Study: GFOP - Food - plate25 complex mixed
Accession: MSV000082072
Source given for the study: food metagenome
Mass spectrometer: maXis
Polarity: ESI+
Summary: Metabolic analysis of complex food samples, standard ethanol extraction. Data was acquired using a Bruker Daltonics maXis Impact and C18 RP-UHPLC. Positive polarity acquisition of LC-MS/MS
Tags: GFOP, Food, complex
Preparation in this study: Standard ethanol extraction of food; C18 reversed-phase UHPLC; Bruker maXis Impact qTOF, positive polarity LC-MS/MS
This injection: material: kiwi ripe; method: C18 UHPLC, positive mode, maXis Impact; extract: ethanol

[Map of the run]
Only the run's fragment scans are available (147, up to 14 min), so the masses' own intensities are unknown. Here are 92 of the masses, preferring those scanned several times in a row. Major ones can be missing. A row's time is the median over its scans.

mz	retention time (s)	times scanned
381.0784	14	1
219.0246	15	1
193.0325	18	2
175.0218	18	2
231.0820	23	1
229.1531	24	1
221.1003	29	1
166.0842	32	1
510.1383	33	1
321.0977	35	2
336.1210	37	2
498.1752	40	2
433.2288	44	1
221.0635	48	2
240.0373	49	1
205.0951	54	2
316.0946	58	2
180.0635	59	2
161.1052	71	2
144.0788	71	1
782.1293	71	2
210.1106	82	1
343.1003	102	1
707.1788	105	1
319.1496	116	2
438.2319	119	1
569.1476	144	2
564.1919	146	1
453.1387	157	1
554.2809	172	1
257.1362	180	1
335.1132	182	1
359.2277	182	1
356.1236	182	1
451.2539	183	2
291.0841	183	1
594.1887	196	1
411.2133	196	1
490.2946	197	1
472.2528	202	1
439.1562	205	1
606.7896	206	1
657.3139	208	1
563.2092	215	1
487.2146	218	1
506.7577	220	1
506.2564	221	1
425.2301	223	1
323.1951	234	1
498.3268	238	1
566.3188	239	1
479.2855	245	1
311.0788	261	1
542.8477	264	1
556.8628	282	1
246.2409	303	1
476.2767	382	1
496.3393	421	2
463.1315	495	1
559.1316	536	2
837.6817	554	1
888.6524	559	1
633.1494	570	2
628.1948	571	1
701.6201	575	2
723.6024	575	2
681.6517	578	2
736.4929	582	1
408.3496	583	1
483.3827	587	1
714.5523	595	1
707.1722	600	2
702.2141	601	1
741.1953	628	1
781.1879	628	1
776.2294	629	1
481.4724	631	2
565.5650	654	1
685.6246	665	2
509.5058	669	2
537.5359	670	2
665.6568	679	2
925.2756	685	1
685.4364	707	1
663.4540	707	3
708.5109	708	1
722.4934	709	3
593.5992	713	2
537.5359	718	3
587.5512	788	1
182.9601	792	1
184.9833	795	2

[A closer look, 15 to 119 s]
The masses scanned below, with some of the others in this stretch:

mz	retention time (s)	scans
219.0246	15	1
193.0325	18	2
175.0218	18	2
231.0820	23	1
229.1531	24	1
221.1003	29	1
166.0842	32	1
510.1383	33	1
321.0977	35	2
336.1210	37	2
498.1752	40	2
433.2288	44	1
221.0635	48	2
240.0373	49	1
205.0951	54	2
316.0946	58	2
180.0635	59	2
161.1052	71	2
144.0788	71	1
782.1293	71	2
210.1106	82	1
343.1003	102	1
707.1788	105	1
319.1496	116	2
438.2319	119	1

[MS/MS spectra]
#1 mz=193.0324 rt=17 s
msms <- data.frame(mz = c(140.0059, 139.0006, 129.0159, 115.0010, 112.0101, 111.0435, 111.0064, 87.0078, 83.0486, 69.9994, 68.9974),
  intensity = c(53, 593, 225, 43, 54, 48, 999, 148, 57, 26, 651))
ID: Neutral losses: 3 H2O to 139.0006, CH2O2 + H2O to 129.0159. Low-mass fragments fit 87.0078 C3H3O3+. No formula scored well. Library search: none.

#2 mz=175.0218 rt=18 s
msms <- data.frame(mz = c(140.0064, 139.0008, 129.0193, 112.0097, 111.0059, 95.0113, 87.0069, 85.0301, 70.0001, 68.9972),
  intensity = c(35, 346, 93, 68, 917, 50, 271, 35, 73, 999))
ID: Neutral losses: 2 H2O to 139.0008, CH2O2 + H2O to 111.0059. Low-mass fragments fit 87.0069 C3H3O3+. Candidate ion formulas, none certain: C4H8NaO6+, score 0.10. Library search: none.

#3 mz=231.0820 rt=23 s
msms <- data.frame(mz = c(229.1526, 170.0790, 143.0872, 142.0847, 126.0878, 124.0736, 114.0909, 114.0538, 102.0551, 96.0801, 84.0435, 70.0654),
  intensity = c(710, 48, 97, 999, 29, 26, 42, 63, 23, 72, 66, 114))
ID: Low-mass fragments fit 70.0654 C4H8N+. No formula scored well. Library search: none.

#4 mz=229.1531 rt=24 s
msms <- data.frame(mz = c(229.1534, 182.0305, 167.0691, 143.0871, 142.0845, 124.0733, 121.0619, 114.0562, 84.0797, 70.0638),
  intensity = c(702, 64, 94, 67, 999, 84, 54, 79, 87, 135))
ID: Tentative composition C11H21N2O3+. The call may need more than this one scan. Much of the strong signal is not assigned to this ion.

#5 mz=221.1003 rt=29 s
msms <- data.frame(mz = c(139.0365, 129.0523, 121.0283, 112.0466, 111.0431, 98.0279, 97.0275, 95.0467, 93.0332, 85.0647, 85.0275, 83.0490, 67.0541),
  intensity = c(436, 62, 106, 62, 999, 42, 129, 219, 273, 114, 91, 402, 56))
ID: Ion C9H17O6+, likely [M+H]+ of C9H16O6; structure open.
Peak assignments: 67.0541 C5H7+; 83.0490 C5H7O+; 85.0275 C4H5O2+; 85.0647 C5H9O+; 93.0332 C6H5O+; 97.0275 C5H5O2+; 111.0431 C6H7O2+; 121.0283 C7H5O2+

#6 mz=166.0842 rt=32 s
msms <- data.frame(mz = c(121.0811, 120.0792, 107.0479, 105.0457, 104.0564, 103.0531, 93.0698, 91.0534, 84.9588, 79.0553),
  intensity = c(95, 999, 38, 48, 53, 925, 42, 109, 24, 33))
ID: Neutral losses: CH2O2 to 120.0792. Low-mass fragments fit 91.0534 C7H7+. No formula scored well. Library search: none.

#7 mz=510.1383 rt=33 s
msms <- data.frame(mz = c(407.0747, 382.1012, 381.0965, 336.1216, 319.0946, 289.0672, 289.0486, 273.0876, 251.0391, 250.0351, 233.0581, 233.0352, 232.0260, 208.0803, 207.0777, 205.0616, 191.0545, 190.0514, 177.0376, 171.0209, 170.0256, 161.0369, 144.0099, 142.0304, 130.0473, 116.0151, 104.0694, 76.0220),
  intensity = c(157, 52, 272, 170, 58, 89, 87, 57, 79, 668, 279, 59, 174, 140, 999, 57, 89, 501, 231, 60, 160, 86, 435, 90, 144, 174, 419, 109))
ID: Neutral losses: C5H7NO3 to 381.0965. Low-mass fragments fit 104.0694 C4H10NO2+. No formula scored well. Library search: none.

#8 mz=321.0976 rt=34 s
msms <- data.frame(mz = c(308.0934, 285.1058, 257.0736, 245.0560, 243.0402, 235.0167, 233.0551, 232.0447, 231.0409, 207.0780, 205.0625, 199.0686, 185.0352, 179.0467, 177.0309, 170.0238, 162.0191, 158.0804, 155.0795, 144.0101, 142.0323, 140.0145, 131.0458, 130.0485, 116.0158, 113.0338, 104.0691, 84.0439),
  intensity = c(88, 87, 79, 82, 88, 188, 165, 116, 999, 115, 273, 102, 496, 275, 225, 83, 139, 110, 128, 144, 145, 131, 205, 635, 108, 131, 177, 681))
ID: Low-mass fragments fit 113.0338 C4H5N2O2+, 84.0439 C4H6NO+. Possible markers: 84.0439 (glutamate or glutamine fragment). No formula scored well. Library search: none.

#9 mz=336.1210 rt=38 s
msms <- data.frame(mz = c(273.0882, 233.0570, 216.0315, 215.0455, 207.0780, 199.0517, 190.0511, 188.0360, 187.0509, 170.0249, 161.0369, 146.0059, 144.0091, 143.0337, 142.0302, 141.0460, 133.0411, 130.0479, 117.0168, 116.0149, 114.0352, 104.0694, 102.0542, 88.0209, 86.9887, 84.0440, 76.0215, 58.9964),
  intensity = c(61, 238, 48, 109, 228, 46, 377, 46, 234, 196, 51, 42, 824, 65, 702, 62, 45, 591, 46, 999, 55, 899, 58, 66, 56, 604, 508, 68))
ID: The ion is C12H22N3O6S+.

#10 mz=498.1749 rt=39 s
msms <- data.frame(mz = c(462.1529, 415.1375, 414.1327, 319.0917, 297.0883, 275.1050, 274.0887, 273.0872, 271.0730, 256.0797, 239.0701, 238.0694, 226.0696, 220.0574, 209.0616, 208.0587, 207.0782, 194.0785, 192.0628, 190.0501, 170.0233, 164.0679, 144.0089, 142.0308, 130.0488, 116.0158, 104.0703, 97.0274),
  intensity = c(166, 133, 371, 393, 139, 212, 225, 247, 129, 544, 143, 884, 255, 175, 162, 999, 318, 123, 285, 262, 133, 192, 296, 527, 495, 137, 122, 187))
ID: Neutral losses: 2 H2O to 462.1529. Low-mass fragments fit 104.0703 C4H10NO2+. No formula scored well. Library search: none.

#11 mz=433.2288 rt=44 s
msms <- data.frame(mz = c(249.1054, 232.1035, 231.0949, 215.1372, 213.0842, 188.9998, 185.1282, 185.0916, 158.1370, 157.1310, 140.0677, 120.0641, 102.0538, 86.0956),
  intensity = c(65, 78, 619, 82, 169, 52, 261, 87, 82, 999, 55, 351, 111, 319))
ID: Tentative composition C18H33N4O8+.

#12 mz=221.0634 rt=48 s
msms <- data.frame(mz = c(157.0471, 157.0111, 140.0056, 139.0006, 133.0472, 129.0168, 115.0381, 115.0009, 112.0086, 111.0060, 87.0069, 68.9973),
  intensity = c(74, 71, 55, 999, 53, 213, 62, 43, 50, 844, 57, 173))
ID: Low-mass fragments fit 115.0381 C5H7O3+, 87.0069 C3H3O3+. Candidate ion formulas, none certain: C6H14NaO7+, score 0.48. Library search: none.

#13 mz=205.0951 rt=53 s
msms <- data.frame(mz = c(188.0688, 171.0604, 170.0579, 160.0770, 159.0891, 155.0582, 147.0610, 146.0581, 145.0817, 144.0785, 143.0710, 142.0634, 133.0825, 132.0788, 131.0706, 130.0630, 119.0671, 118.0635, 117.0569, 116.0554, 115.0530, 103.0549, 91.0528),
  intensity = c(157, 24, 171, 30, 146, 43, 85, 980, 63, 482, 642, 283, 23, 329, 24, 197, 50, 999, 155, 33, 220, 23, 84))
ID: Ion C9H14N2NaO2+, likely [M+Na]+ of C9H14N2O2; structure open. This ion alone may not settle the call.
Peak assignments: 115.0530 C9H7+; 117.0569 C8H7N+•; 118.0635 C6H9NNa+ loss of C3H5NO2; 130.0630 C7H9NNa+ loss of C2H5NO2; 132.0788 C7H11NNa+ loss of C2H3NO2; 142.0634 C8H9NNa+ loss of CH5NO2; 143.0710 C8H10NNa+•; 144.0785 C8H11NNa+ loss of CH3NO2; 146.0581 C7H9NNaO+ loss of C2H5NO; 159.0891 C8H12N2Na+ loss of CH2O2; 188.0688 C9H11NNaO2+ loss of NH3

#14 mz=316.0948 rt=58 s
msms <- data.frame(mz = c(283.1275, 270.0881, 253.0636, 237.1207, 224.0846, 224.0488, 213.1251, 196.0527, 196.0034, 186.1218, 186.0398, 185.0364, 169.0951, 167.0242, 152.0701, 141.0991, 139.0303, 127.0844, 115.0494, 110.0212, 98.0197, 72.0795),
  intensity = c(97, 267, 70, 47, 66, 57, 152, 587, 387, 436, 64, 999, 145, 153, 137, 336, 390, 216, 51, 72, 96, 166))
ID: Neutral losses: CH2O2 to 270.0881. Low-mass fragments fit 115.0494 C4H7N2O2+. No formula scored well. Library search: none.

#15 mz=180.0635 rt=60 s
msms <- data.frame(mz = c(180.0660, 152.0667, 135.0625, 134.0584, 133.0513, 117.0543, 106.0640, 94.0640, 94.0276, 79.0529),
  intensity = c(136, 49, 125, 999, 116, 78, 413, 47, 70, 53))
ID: Neutral losses: CH2O2 to 134.0584, C2H2O3 to 106.0640. Low-mass fragments fit 117.0543 C5H9O3+. No formula scored well. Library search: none.

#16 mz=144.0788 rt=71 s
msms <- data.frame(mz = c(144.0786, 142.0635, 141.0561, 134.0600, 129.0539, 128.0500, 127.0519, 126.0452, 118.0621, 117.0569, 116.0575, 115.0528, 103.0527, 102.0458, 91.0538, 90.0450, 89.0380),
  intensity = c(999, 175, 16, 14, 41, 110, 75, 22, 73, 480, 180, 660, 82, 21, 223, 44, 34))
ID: Neutral losses: NH3 to 127.0519. Low-mass fragments fit 91.0538 C7H7+, 89.0380 C7H5+. Possible markers: 91.0538 (benzyl or tropylium). No formula scored well. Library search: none.

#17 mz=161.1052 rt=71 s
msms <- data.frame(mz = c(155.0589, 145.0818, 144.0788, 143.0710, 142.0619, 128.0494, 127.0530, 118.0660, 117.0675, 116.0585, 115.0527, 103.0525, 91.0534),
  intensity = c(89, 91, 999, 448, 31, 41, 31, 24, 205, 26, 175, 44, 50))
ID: Neutral losses: NH3 to 144.0788. Candidate ion formulas, none certain: C8H14N2Na+, score 0.21. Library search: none.

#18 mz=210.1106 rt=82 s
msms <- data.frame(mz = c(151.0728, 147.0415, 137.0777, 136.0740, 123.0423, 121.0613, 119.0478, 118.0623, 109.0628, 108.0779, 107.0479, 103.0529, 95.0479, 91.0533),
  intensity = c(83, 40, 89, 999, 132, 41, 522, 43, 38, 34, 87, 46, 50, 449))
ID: Neutral losses: C3H9NO2 to 119.0478. Low-mass fragments fit 91.0533 C7H7+. Possible markers: 91.0533 (benzyl or tropylium). No formula scored well. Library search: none.

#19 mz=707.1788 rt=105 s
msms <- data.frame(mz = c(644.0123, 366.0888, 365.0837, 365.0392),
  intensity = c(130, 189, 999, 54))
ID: Tentative composition C30H36NaO18+.

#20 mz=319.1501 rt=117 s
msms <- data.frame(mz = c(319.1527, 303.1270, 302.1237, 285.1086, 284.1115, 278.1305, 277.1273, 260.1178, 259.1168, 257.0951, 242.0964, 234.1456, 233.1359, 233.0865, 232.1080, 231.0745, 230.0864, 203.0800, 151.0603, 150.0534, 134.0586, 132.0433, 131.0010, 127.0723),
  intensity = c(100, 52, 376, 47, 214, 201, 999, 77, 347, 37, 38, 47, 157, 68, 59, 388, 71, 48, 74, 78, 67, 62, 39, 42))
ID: Tentative composition C14H19N6O3+.
Peak assignments: 132.0433 C8H6NO+; 151.0603 C6H7N4O+; 232.1080 C12H14N3O2+ loss of C2H5N3O; 259.1168 C13H15N4O2+ loss of CH4N2O; 277.1273 C13H17N4O3+ loss of CH2N2; 285.1086 C13H13N6O2+; 302.1237 C14H16N5O3+ loss of NH3; 319.1527 precursor

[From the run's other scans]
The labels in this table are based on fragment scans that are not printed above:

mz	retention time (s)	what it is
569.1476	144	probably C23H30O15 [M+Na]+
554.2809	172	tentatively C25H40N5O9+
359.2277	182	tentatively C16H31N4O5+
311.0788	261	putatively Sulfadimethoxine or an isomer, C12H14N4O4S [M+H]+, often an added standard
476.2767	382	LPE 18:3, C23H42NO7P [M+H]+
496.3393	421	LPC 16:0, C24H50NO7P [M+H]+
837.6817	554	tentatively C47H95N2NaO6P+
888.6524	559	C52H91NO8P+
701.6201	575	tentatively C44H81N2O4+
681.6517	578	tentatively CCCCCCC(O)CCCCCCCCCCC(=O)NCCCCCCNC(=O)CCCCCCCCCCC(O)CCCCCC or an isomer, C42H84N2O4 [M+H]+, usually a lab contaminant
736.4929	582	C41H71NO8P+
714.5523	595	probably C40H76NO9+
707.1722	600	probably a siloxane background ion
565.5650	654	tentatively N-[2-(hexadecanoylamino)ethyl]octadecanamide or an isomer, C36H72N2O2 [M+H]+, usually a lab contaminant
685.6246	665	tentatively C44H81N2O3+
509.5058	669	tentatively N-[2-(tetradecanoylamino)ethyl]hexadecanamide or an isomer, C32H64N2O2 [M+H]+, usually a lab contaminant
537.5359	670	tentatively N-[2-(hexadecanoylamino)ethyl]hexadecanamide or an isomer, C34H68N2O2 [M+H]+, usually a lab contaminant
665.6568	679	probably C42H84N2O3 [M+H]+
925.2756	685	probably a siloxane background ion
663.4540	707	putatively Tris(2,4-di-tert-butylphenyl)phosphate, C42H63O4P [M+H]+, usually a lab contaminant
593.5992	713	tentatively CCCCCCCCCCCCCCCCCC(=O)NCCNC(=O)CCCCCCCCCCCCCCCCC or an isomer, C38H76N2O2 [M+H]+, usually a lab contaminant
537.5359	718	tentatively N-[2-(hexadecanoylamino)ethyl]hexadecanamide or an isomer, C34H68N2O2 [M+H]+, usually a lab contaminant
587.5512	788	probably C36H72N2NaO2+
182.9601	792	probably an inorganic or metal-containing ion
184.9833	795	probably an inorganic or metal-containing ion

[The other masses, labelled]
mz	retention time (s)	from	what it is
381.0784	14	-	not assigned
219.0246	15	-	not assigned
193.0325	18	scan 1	not assigned
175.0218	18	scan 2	not assigned
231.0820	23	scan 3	not assigned
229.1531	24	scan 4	tentatively C11H21N2O3+ (the spectrum may be mixed)
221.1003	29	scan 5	probably C9H16O6 [M+H]+
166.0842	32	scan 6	not assigned
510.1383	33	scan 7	not assigned
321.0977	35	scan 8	not assigned
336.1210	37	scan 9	probably C12H22N3O6S+
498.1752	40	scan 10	not assigned
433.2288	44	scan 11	tentatively C18H33N4O8+
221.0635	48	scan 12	not assigned
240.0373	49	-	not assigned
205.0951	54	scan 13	probably C9H14N2O2 [M+Na]+
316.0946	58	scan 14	not assigned
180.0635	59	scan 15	not assigned
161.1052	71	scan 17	not assigned
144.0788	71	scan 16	not assigned
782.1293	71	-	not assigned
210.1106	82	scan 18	not assigned
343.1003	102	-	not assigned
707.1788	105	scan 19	tentatively C30H36NaO18+
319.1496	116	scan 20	tentatively C14H19N6O3+
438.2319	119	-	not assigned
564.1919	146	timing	probably [M+NH4]+ of the molecule that gives 569.1476 (C23H30O15)
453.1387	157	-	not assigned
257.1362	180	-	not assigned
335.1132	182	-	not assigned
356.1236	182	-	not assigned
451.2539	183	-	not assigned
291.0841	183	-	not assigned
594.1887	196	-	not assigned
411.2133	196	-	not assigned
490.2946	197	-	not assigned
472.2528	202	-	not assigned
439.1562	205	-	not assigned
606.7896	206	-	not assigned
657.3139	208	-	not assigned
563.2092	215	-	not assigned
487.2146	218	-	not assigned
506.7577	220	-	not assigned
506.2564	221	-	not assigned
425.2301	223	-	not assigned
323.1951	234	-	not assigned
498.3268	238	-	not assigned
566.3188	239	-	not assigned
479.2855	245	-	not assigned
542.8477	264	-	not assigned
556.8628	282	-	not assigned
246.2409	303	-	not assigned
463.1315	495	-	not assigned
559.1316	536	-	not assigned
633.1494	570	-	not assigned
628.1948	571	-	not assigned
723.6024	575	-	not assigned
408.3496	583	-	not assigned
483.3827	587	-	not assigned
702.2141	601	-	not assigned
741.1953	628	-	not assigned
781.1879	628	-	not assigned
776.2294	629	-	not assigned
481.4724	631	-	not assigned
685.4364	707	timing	probably [M+Na]+ of the molecule that gives 663.4540 (putatively Tris(2,4-di-tert-butylphenyl)phosphate), usually a lab contaminant
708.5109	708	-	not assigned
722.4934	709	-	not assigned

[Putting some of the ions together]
- At 144 s, 2 masses probably come from one molecule, C23H30O15: 569.1476 [M+Na]+ and 564.1919 [M+NH4]+.
- At 707 s, 2 masses probably come from one molecule, putatively Tris(2,4-di-tert-butylphenyl)phosphate (C42H63O4P), usually a lab contaminant: 663.4540 [M+H]+ and 685.4364 [M+Na]+.